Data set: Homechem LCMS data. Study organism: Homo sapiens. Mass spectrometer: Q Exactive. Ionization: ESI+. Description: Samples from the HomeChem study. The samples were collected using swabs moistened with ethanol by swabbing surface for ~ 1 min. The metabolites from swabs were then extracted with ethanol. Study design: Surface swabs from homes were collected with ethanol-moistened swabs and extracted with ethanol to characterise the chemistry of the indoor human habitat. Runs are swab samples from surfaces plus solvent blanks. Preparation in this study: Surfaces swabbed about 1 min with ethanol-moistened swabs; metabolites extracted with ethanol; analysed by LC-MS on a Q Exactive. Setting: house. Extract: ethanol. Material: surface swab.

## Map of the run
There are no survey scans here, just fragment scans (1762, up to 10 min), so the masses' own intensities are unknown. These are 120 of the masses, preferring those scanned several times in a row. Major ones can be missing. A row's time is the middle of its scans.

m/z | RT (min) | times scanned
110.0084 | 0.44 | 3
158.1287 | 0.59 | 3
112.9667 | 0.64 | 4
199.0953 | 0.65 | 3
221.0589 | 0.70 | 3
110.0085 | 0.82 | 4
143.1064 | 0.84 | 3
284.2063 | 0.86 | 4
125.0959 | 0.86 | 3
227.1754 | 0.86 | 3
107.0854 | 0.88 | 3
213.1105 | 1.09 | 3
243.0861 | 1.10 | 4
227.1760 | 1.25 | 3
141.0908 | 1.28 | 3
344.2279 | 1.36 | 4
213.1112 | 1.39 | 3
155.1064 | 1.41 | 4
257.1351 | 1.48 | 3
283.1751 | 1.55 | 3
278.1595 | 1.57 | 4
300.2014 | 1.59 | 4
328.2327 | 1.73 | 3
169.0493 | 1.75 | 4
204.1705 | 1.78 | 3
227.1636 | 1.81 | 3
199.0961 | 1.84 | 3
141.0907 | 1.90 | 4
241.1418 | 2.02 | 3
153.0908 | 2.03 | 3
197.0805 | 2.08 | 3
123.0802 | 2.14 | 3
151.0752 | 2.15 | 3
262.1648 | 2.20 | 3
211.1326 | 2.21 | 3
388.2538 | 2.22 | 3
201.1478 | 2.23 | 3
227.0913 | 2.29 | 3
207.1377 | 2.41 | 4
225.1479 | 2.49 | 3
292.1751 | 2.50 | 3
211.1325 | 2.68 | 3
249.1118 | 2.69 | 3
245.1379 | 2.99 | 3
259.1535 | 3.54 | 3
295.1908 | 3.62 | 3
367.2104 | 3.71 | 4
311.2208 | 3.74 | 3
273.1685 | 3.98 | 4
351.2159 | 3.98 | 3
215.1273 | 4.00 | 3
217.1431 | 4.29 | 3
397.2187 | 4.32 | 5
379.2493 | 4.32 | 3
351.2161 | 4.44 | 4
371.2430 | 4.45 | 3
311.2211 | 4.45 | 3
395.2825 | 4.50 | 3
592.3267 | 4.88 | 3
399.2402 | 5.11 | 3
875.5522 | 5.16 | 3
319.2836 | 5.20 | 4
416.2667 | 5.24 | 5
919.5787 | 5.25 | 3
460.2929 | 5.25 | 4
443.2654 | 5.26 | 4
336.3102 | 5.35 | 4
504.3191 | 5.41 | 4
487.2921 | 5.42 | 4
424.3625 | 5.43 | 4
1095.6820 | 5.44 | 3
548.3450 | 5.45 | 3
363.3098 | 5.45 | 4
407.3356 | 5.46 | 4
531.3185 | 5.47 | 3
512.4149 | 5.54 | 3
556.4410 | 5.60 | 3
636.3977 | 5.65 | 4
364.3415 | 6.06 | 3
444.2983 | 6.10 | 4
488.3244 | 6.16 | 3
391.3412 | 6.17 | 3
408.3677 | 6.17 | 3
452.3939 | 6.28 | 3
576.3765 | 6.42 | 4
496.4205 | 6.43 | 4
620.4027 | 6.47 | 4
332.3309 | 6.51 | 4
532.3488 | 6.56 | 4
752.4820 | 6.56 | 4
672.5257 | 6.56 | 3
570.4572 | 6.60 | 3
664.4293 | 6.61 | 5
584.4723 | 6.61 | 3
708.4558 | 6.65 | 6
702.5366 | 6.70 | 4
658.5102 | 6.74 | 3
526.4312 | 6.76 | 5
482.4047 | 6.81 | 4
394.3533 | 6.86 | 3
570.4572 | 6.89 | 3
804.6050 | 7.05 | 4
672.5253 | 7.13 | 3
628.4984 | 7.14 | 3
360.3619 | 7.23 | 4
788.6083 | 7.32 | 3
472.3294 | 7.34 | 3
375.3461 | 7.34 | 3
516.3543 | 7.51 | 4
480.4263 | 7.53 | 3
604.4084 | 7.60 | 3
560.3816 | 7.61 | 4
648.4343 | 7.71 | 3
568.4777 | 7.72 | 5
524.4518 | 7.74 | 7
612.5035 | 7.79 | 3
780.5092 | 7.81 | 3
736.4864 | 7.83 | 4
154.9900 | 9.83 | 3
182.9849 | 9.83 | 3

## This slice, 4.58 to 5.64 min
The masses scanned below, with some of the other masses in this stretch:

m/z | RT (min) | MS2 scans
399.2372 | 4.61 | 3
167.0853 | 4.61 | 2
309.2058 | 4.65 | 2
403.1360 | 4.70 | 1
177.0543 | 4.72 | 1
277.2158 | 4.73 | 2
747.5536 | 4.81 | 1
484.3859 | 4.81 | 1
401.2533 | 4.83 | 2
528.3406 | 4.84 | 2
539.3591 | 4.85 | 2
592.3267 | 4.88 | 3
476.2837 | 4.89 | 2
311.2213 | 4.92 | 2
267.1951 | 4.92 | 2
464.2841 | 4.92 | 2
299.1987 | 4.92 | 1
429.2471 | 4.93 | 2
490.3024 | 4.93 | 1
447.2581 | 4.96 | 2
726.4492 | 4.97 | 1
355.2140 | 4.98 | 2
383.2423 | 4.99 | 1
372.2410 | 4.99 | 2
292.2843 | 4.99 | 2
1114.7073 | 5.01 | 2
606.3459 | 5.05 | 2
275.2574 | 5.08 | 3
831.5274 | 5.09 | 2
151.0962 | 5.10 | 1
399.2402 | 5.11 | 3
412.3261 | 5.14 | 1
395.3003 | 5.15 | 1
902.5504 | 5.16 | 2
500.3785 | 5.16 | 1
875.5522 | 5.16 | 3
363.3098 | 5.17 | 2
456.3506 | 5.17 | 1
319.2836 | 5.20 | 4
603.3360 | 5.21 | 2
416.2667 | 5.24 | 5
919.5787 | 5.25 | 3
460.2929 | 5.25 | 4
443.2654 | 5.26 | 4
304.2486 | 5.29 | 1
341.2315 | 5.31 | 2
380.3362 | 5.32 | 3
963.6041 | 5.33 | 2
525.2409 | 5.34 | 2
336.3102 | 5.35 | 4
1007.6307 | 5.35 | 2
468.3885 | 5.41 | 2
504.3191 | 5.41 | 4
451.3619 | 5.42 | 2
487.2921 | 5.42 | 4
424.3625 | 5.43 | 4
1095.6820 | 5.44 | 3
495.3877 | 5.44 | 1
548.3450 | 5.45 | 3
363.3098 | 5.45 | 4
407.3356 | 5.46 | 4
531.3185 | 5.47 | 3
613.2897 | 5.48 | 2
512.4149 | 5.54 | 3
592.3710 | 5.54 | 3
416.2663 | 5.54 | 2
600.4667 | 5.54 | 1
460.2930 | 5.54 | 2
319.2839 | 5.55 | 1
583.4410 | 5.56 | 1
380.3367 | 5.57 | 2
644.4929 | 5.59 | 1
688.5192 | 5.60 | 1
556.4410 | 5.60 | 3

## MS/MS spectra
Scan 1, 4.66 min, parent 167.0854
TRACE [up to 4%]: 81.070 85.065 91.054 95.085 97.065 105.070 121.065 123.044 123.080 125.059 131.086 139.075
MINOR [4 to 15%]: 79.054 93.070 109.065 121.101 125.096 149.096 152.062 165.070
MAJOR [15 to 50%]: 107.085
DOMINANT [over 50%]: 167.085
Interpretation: Ion formula probably C13H11+. A better scan would help confirm this.

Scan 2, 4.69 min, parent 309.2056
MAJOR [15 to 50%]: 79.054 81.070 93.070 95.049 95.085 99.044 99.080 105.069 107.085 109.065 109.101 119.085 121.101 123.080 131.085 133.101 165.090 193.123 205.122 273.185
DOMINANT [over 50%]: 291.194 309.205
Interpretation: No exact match. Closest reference: FA 18:2;O3 ([M+H-2H2O]+ 293.2111), shifted by +15.9949 (+O). That gives C18H29O4+. Reads as an extra oxygen (hydroxylated or oxidized form). The formula is firmer than the structure.
Peak assignments:
- 309.205: C18H29O4+ (precursor)
- 291.194: C18H27O3+
- 273.185: C18H25O2+
- 165.090: C10H13O2+
- 133.101: C10H13+
- 131.085: C10H11+
- 123.080: C8H11O+
- 121.101: C9H13+
- 119.085: C9H11+
- 109.101: C8H13+
- 109.065: C7H9O+
- 107.085: C8H11+
- 105.069: C8H9+
- 99.080: C6H11O+
- 95.085: C7H11+
- 95.049: C6H7O+
- 93.070: C7H9+
- 81.070: C6H9+
- 79.054: C6H7+

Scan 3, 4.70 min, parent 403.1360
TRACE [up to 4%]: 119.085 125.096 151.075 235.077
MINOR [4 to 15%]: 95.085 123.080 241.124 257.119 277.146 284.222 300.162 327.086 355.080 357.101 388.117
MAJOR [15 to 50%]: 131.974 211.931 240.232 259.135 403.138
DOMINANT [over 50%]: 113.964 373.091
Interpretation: Likely iron adduct ion: FeC16H31N2O4S+. Estimated probability 0.83.

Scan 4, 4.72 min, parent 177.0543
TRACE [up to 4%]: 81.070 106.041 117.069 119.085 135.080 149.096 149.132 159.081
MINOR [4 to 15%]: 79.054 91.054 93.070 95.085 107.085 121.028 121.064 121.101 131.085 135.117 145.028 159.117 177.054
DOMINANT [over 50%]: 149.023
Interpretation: [M+H-H2O]+ of C10H10O4; best candidate, uncertain: Monoethyl phthalate, CCOC(=O)c1ccccc1C(=O)O. Estimated probability 0.63.
Peak assignments:
- 177.054: C10H9O3+ (precursor)
- 149.023: C8H5O3+
- 145.028: C9H5O2+
- 121.064: C8H9O+
- 121.028: C7H5O2+
- 93.070: C7H9+
- 91.054: C7H7+
- 79.054: C6H7+
Ranked candidates for C10H10O4 [M+H-H2O]+:
- Monoethyl phthalate, CCOC(=O)c1ccccc1C(=O)O 63%
- something else 37%

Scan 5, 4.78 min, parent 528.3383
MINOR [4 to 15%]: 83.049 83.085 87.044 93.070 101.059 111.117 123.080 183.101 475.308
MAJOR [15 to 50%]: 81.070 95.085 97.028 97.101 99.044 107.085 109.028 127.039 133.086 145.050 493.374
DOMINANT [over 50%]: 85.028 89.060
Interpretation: Likely formula C24H46O11 ([M+NH4]+, ion C24H50NO11+). Estimated probability 0.94.
Peak assignments:
- 183.101: C10H15O3+
- 145.050: C6H9O4+
- 133.086: C6H13O3+
- 127.039: C6H7O3+
- 123.080: C8H11O+
- 111.117: C8H15+
- 109.028: C6H5O2+
- 107.085: C8H11+
- 101.059: C5H9O2+
- 99.044: C5H7O2+
- 97.101: C7H13+
- 97.028: C5H5O2+
- 95.085: C7H11+
- 93.070: C7H9+
- 89.060: C4H9O2+
- 87.044: C4H7O2+
- 85.028: C4H5O2+
- 83.085: C6H11+
- 83.049: C5H7O+
- 81.070: C6H9+
Ranked candidates for C24H46O11 [M+NH4]+:
- CCCCCCCCCCCCOC1OC(COC2OC(CO)C(O)C(O)C2O)C(O)C(O)C1O 6%
- CCCCCCCCCCCCOC1OC(CO)C(OC2OC(CO)C(O)C(O)C2O)C(O)C1O 4%
- something else 90%

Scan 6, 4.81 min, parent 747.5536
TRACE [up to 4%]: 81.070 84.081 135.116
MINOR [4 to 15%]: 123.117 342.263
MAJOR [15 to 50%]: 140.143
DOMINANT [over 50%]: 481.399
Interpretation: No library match. Formula: undetermined. Low-mass fragments fit 140.143 C9H18N+, 123.117 C9H15+.

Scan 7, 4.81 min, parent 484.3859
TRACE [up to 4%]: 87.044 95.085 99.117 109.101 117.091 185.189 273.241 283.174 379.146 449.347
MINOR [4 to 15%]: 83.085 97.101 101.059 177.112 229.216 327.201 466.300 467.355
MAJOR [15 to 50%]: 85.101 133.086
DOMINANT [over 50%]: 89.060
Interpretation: Likely formula C24H50O8 ([M+NH4]+, ion C24H54NO8+). Estimated probability 0.98.
Peak assignments:
- 467.355: C24H51O8+
- 327.201: C14H31O8+
- 229.216: C14H29O2+
- 177.112: C8H17O4+
- 133.086: C6H13O3+
- 101.059: C5H9O2+
- 97.101: C7H13+
- 89.060: C4H9O2+
- 85.101: C6H13+
- 83.085: C6H11+
Ranked candidates for C24H50O8 [M+NH4]+:
- CCCCCCCCCCOCCOCCOCCOCCOCCOCCOCCO 50%
- something else 50%

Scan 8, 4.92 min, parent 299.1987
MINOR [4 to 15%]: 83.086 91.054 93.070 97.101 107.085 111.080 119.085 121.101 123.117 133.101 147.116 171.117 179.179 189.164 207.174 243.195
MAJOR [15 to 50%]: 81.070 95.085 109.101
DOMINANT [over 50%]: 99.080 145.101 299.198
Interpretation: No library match. Formula: undetermined. Low-mass fragments fit 147.116 C11H15+, 145.101 C11H13+, 133.101 C10H13+, 123.117 C9H15+, 121.101 C9H13+, 119.085 C9H11+, 111.080 C7H11O+, 109.101 C8H13+, 107.085 C8H11+, 99.080 C6H11O+, 97.101 C7H13+, 95.085 C7H11+, 93.070 C7H9+, 91.054 C7H7+, 83.086 C6H11+, 81.070 C6H9+.

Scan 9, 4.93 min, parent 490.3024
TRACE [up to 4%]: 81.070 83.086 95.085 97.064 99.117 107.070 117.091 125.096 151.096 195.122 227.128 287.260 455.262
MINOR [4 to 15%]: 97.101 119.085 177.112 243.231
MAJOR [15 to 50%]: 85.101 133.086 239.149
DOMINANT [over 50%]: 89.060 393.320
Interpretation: Likely formula C21H44O9S ([M+NH4]+, ion C21H48NO9S+). Estimated probability 0.95.
Peak assignments:
- 393.320: C21H45O6+
- 243.231: C15H31O2+
- 239.149: C10H23O6+
- 177.112: C8H17O4+
- 133.086: C6H13O3+
- 119.085: C9H11+
- 97.101: C7H13+
- 89.060: C4H9O2+
- 85.101: C6H13+
Ranked candidates for C21H44O9S [M+NH4]+:
- CCCCCCCCCCCOCCOCCOCCOCCOCCOS(=O)(=O)O (in silico) 19%
- something else 81%

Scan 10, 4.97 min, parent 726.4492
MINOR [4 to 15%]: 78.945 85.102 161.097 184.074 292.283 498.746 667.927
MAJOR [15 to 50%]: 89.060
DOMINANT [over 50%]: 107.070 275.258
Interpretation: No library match. Formula: undetermined. Low-mass fragments fit 107.070 C4H11O3+, 89.060 C4H9O2+. Possible markers: 89.060 (polyethylene glycol unit).

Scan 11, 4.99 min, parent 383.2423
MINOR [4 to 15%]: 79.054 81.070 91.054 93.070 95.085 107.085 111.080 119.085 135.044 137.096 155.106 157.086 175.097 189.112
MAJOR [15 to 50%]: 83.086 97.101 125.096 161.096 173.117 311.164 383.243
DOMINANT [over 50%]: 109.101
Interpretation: Ion formula probably C21H35O6+. This ion alone may not settle the call. Estimated probability 0.83.
Peak assignments:
- 383.243: C21H35O6+ (precursor)
- 189.112: C9H17O4+
- 175.097: C8H15O4+
- 173.117: C9H17O3+
- 161.096: C11H13O+
- 157.086: C8H13O3+
- 155.106: C9H15O2+
- 137.096: C9H13O+
- 135.044: C8H7O2+
- 125.096: C8H13O+
- 119.085: C9H11+
- 111.080: C7H11O+
- 109.101: C8H13+
- 107.085: C8H11+
- 97.101: C7H13+
- 95.085: C7H11+
- 93.070: C7H9+
- 91.054: C7H7+
- 83.086: C6H11+
- 81.070: C6H9+
- 79.054: C6H7+

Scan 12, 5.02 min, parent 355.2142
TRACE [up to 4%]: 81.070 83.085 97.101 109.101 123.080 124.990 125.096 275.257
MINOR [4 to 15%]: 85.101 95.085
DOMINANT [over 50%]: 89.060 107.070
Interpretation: [M+H]+ of C16H34O6S; a weak lead is 2-(2-dodecoxyethoxy)ethyl hydrogen sulfate, CCCCCCCCCCCCOCCOCCOS(=O)(=O)O or something close to it. Estimated probability 0.54.
Peak assignments:
- 107.070: C4H11O3+
- 95.085: C7H11+
- 89.060: C4H9O2+
- 85.101: C6H13+

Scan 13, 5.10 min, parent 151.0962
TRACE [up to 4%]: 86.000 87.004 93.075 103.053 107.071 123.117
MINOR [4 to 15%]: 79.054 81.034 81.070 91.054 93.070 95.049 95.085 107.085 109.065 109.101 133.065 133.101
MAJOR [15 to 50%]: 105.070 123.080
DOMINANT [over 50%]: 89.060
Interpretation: The ion is C6H15O4+. Possibly formed in the source.

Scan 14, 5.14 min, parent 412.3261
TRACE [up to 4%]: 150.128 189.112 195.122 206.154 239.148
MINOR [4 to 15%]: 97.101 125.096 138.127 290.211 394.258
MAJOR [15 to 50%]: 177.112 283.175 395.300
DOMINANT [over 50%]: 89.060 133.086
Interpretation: Likely formula C20H42O7 ([M+NH4]+, ion C20H46NO7+). Estimated probability 0.97. Class: Organooxygen compounds.
Peak assignments:
- 395.300: C20H43O7+
- 283.175: C12H27O7+
- 177.112: C8H17O4+
- 133.086: C6H13O3+
- 125.096: C8H13O+
- 97.101: C7H13+
- 89.060: C4H9O2+
Ranked candidates for C20H42O7 [M+NH4]+:
- CCCCCCCCOCCOCCOCCOCCOCCOCCO 38%
- CCCCC(CC)COCCOCCOCCOCCOCCOCCO 4%
- something else 58%

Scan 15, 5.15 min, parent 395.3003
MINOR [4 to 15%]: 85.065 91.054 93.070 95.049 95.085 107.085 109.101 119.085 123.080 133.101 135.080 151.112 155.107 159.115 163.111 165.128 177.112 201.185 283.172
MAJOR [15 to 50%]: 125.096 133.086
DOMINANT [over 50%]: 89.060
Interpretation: Appears at about the same time as scan 14, and the two masses fit one molecule, C20H42O7, as [M+NH4]+ there and [M+H]+ here. That would make the ion C20H43O7+.
Peak assignments:
- 201.185: C12H25O2+
- 177.112: C8H17O4+
- 165.128: C11H17O+
- 163.111: C11H15O+
- 155.107: C9H15O2+
- 151.112: C10H15O+
- 135.080: C9H11O+
- 133.101: C10H13+
- 133.086: C6H13O3+
- 125.096: C8H13O+
- 123.080: C8H11O+
- 119.085: C9H11+
- 109.101: C8H13+
- 107.085: C8H11+
- 95.085: C7H11+
- 95.049: C6H7O+
- 93.070: C7H9+
- 91.054: C7H7+
- 89.060: C4H9O2+
- 85.065: C5H9O+

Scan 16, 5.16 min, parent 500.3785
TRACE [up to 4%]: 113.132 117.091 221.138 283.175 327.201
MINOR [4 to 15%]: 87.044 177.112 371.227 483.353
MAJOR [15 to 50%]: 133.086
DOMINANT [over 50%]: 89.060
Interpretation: Likely formula C24H50O9 ([M+NH4]+, ion C24H54NO9+). Estimated probability 1.00.
Peak assignments:
- 483.353: C24H51O9+
- 371.227: C16H35O9+
- 177.112: C8H17O4+
- 133.086: C6H13O3+
- 89.060: C4H9O2+
- 87.044: C4H7O2+
Ranked candidates for C24H50O9 [M+NH4]+:
- CCCCCCCCOCCOCCOCCOCCOCCOCCOCCOCCO 47%
- CCCCC(CC)COCCOCCOCCOCCOCCOCCOCCOCCO 5%
- something else 48%

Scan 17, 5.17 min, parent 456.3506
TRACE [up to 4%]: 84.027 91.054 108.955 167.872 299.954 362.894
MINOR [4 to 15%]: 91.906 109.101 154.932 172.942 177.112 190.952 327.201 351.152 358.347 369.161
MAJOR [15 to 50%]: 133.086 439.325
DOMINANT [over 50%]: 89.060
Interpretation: Likely formula C22H46O8 ([M+NH4]+, ion C22H50NO8+). Estimated probability 0.93.
Peak assignments:
- 439.325: C22H47O8+
- 327.201: C14H31O8+
- 177.112: C8H17O4+
- 133.086: C6H13O3+
- 109.101: C8H13+
- 89.060: C4H9O2+
Ranked candidates for C22H46O8 [M+NH4]+:
- CCCCCCCCOCCOCCOCCOCCOCCOCCOCCO 36%
- something else 64%

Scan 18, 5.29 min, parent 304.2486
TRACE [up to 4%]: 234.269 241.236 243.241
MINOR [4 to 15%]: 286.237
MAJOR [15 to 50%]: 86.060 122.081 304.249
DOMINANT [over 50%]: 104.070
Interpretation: Likely formula C16H33NO4 ([M+H]+, ion C16H34NO4+). Estimated probability 0.98.
Peak assignments:
- 304.249: C16H34NO4+ (precursor)
- 286.237: C16H32NO3+
- 122.081: C4H12NO3+
- 104.070: C4H10NO2+
- 86.060: C4H8NO+
Ranked candidates for C16H33NO4 [M+H]+:
- [2-amino-3-hydroxy-2-(hydroxymethyl)propyl] dodecanoate, CCCCCCCCCCCC(=O)OCC(N)(CO)CO 13%
- N-[1,3-dihydroxy-2-(hydroxymethyl)propan-2-yl]dodecanamide, CCCCCCCCCCCC(=O)NC(CO)(CO)CO 4%
- something else 83%

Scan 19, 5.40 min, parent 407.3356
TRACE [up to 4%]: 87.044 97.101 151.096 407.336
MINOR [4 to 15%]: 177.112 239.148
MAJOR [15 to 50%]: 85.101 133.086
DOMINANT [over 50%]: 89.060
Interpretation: C22H46O6, [M+H]+: Laureth-5 or an isomer (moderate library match). CCCCCCCCCCCCOCCOCCOCCOCCOCCO Chain, branch and double-bond positions are not determined.
Peak assignments:
- 407.336: C22H47O6+ (precursor)
- 239.148: C10H23O6+
- 151.096: C6H15O4+
- 97.101: C7H13+
- 87.044: C4H7O2+
- 85.101: C6H13+

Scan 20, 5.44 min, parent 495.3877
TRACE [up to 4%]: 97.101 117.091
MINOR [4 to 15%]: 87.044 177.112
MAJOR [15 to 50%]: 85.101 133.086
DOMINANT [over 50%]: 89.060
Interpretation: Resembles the [M+H]+ spectrum of Laureth-5 (CCCCCCCCCCCCOCCOCCOCCOCCOCCO, m/z 407.3367); the precursor differs by +C4H8O2. Ion C26H55O8+, neutral C26H54O8. The formula is firmer than the structure.
Peak assignments:
- 177.112: C8H17O4+
- 133.086: C6H13O3+
- 117.091: C6H13O2+
- 97.101: C7H13+
- 89.060: C4H9O2+
- 87.044: C4H7O2+
- 85.101: C6H13+

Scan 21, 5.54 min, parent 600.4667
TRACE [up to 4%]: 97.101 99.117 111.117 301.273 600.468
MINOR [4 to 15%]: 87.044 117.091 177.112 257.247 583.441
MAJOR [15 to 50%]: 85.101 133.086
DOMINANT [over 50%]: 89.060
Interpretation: The ion is C30H66NO10+. Estimated probability 1.00.
Peak assignments:
- 600.468: C30H66NO10+ (precursor)
- 583.441: C30H63O10+
- 257.247: C16H33O2+
- 177.112: C8H17O4+
- 133.086: C6H13O3+
- 117.091: C6H13O2+
- 89.060: C4H9O2+
- 87.044: C4H7O2+
- 85.101: C6H13+

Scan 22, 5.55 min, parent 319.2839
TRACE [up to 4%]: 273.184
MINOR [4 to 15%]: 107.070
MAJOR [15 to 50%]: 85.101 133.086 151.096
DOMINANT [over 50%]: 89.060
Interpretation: The ion is C18H39O4+. Estimated probability 0.99.
Peak assignments:
- 151.096: C6H15O4+
- 107.070: C4H11O3+
- 85.101: C6H13+

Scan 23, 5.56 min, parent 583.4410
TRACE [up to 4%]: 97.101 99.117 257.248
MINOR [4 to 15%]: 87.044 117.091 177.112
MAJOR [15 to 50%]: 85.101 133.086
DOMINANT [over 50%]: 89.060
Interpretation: Polidocanol, CCCCCCCCCCCCOCCOCCOCCOCCOCCOCCOCCOCCOCCO or a close isomer (C30H62O10, [M+H]+). Estimated probability 0.92.
Peak assignments:
- 177.112: C8H17O4+
- 133.086: C6H13O3+
- 117.091: C6H13O2+
- 89.060: C4H9O2+
- 87.044: C4H7O2+
- 85.101: C6H13+
Ranked candidates for C30H62O10 [M+H]+:
- Polidocanol, CCCCCCCCCCCCOCCOCCOCCOCCOCCOCCOCCOCCOCCO 41%
- something else 59%

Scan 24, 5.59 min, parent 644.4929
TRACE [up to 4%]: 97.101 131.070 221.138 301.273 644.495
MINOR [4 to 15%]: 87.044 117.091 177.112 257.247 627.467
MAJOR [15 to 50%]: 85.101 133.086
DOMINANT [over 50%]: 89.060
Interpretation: The ion is C32H70NO11+. Estimated probability 0.99. Class: Organooxygen compounds.
Peak assignments:
- 644.495: C32H70NO11+ (precursor)
- 627.467: C32H67O11+
- 257.247: C16H33O2+
- 177.112: C8H17O4+
- 133.086: C6H13O3+
- 117.091: C6H13O2+
- 89.060: C4H9O2+
- 87.044: C4H7O2+
- 85.101: C6H13+

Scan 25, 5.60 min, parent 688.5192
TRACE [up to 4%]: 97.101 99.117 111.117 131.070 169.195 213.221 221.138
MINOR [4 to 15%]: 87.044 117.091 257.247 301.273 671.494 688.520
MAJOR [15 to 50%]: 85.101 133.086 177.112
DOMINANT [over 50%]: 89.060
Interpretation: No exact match. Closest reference: Polidocanol, CCCCCCCCCCCCOCCOCCOCCOCCOCCOCCOCCOCCOCCO ([M+NH4]+ 600.4681), shifted by +88.0524 (+C4H8O2). That gives C34H70O12 ([M+NH4]+). The scaffold is a hypothesis.
Peak assignments:
- 688.520: C34H74NO12+ (precursor)
- 671.494: C34H71O12+
- 301.273: C18H37O3+
- 257.247: C16H33O2+
- 221.138: C10H21O5+
- 213.221: C14H29O+
- 177.112: C8H17O4+
- 169.195: C12H25+
- 133.086: C6H13O3+
- 131.070: C6H11O3+
- 117.091: C6H13O2+
- 111.117: C8H15+
- 99.117: C7H15+
- 97.101: C7H13+
- 89.060: C4H9O2+
- 87.044: C4H7O2+
- 85.101: C6H13+

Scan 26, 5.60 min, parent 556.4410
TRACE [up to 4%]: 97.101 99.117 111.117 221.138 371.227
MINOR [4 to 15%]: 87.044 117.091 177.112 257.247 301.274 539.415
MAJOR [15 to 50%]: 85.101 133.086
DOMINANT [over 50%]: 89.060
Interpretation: The ion is C28H62NO9+. Estimated probability 1.00.
Peak assignments:
- 539.415: C28H59O9+
- 301.274: C18H37O3+
- 257.247: C16H33O2+
- 177.112: C8H17O4+
- 133.086: C6H13O3+
- 117.091: C6H13O2+
- 89.060: C4H9O2+
- 87.044: C4H7O2+
- 85.101: C6H13+

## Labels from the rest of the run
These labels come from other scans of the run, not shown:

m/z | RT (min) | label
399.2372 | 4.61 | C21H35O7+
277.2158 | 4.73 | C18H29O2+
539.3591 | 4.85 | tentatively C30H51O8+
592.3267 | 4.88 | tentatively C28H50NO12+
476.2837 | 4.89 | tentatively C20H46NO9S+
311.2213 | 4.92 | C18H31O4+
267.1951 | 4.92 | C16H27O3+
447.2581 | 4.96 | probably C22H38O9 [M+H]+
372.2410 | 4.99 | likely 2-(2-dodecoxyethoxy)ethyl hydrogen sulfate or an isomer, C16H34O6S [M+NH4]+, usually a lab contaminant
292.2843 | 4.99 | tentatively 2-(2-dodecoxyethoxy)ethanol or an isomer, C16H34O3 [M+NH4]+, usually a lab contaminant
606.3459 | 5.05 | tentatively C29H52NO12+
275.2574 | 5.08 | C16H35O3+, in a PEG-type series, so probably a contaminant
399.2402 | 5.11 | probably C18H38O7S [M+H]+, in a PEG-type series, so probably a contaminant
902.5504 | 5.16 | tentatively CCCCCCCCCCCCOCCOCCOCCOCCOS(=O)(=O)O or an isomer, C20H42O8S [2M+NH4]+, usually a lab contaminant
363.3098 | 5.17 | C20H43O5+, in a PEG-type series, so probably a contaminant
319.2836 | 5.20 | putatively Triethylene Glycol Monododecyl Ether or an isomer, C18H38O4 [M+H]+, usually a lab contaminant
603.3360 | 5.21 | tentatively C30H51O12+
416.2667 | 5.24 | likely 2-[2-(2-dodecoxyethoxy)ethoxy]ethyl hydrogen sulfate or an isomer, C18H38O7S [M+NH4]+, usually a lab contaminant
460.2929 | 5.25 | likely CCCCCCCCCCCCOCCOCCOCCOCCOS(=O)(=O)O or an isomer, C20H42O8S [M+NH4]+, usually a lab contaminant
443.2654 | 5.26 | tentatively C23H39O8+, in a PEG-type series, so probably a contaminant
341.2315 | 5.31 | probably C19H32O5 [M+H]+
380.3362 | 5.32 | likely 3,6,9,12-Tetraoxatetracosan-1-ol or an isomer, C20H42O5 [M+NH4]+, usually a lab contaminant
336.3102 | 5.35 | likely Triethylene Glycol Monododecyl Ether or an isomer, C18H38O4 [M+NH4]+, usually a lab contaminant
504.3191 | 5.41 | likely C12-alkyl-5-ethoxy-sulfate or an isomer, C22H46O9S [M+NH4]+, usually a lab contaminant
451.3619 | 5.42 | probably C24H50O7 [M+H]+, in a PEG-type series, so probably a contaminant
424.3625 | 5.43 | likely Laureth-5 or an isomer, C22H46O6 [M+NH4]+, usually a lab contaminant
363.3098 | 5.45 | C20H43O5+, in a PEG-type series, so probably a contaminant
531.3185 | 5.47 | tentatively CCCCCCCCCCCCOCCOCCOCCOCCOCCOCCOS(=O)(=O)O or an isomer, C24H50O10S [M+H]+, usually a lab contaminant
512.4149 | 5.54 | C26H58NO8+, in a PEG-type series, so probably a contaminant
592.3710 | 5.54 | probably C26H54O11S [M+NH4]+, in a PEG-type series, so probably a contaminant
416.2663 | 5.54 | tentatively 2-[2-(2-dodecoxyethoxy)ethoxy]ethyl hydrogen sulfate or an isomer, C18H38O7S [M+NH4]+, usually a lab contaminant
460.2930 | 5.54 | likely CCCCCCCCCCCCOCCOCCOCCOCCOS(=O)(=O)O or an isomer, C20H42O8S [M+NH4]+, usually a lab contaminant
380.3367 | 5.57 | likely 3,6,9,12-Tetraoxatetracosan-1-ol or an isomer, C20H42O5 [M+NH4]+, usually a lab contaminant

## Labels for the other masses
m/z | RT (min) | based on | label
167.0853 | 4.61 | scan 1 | tentatively C13H11+
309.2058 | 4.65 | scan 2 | C18H29O4+
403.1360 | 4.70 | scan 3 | probably an iron adduct ion
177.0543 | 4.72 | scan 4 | tentatively Monoethyl phthalate, C10H10O4 [M+H-H2O]+, usually a lab contaminant
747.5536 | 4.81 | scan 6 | unknown
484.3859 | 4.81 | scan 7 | probably C24H50O8 [M+NH4]+
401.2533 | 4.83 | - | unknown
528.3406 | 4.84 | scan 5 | probably C24H46O11 [M+NH4]+
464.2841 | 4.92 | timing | probably [M+NH4]+ of the molecule that gives 447.2581 (C22H38O9)
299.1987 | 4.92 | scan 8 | unknown
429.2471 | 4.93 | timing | probably [M+H-H2O]+ of the molecule that gives 447.2581 (C22H38O9)
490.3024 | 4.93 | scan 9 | probably C21H44O9S [M+NH4]+
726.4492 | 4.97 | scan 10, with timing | probably [2M+NH4]+ of the molecule that gives 372.2410 (likely 2-(2-dodecoxyethoxy)ethyl hydrogen sulfate or an isomer), usually a lab contaminant
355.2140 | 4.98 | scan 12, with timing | probably [M+H]+ of the molecule that gives 372.2410 (likely 2-(2-dodecoxyethoxy)ethyl hydrogen sulfate or an isomer), usually a lab contaminant
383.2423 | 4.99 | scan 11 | tentatively C21H35O6+
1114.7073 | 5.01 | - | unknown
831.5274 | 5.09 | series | probably a PEG-type polymer or detergent, one of a series 44.026 Da apart in neutral mass
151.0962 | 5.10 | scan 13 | probably C6H15O4+
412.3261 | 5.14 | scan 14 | probably C20H42O7 [M+NH4]+
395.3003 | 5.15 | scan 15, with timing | probably [M+H]+ of the molecule that gives 412.3261 (C20H42O7)
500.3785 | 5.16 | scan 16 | probably C24H50O9 [M+NH4]+
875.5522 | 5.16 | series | probably a PEG-type polymer or detergent, one of a series 44.026 Da apart in neutral mass
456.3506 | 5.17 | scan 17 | probably C22H46O8 [M+NH4]+
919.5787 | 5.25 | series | probably a PEG-type polymer or detergent, one of a series 44.026 Da apart in neutral mass
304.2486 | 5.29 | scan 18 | probably C16H33NO4 [M+H]+
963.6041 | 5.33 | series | probably a PEG-type polymer or detergent, one of a series 44.026 Da apart in neutral mass
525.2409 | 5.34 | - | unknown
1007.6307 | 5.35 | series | probably a PEG-type polymer or detergent, one of a series 44.026 Da apart in neutral mass
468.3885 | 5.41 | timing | probably [M+NH4]+ of the molecule that gives 451.3619 (C24H50O7), in a PEG-type series, so probably a contaminant
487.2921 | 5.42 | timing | probably [M+H]+ of the molecule that gives 504.3191 (likely C12-alkyl-5-ethoxy-sulfate or an isomer), usually a lab contaminant
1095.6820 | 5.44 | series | probably a PEG-type polymer or detergent, one of a series 44.026 Da apart in neutral mass
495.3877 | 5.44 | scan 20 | probably C26H54O8 [M+H]+, in a PEG-type series, so probably a contaminant
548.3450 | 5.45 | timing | probably [M+NH4]+ of the molecule that gives 531.3185 (tentatively CCCCCCCCCCCCOCCOCCOCCOCCOCCOCCOS(=O)(=O)O or an isomer), usually a lab contaminant
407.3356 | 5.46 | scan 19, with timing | probably [M+H]+ of the molecule that gives 424.3625 (likely Laureth-5 or an isomer), usually a lab contaminant
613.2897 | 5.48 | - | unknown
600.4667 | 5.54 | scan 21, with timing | probably [M+NH4]+ of the molecule that gives 583.4410 (Polidocanol or an isomer), usually a lab contaminant
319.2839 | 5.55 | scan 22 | C18H39O4+, in a PEG-type series, so probably a contaminant
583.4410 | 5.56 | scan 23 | Polidocanol or an isomer, C30H62O10 [M+H]+, usually a lab contaminant
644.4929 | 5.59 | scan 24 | C32H70NO11+, in a PEG-type series, so probably a contaminant
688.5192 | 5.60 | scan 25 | probably C34H70O12 [M+NH4]+, in a PEG-type series, so probably a contaminant
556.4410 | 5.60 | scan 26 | C28H62NO9+, in a PEG-type series, so probably a contaminant

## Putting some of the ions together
- At 4.96 min, 3 masses probably come from one molecule, C22H38O9: 447.2581 [M+H]+, 464.2841 [M+NH4]+ and 429.2471 [M+H-H2O]+.
- At 4.99 min, 3 masses probably come from one molecule, likely 2-(2-dodecoxyethoxy)ethyl hydrogen sulfate or an isomer (C16H34O6S), usually a lab contaminant: 372.2410 [M+NH4]+, 355.2140 [M+H]+ and 726.4492 [2M+NH4]+.
- At 5.14 min, 2 masses probably come from one molecule, C20H42O7: 412.3261 [M+NH4]+ and 395.3003 [M+H]+.
- At 5.41 min, 2 masses probably come from one molecule, likely C12-alkyl-5-ethoxy-sulfate or an isomer (C22H46O9S), usually a lab contaminant: 504.3191 [M+NH4]+ and 487.2921 [M+H]+.
- At 5.42 min, 2 masses probably come from one molecule, C24H50O7, in a PEG-type series, so probably a contaminant: 451.3619 [M+H]+ and 468.3885 [M+NH4]+.
- At 5.43 min, 2 masses probably come from one molecule, likely Laureth-5 or an isomer (C22H46O6), usually a lab contaminant: 424.3625 [M+NH4]+ and 407.3356 [M+H]+.
- At 5.47 min, 2 masses probably come from one molecule, tentatively CCCCCCCCCCCCOCCOCCOCCOCCOCCOCCOS(=O)(=O)O or an isomer (C24H50O10S), usually a lab contaminant: 531.3185 [M+H]+ and 548.3450 [M+NH4]+.
- At 5.56 min, 2 masses probably come from one molecule, Polidocanol or an isomer (C30H62O10), usually a lab contaminant: 583.4410 [M+H]+ and 600.4667 [M+NH4]+.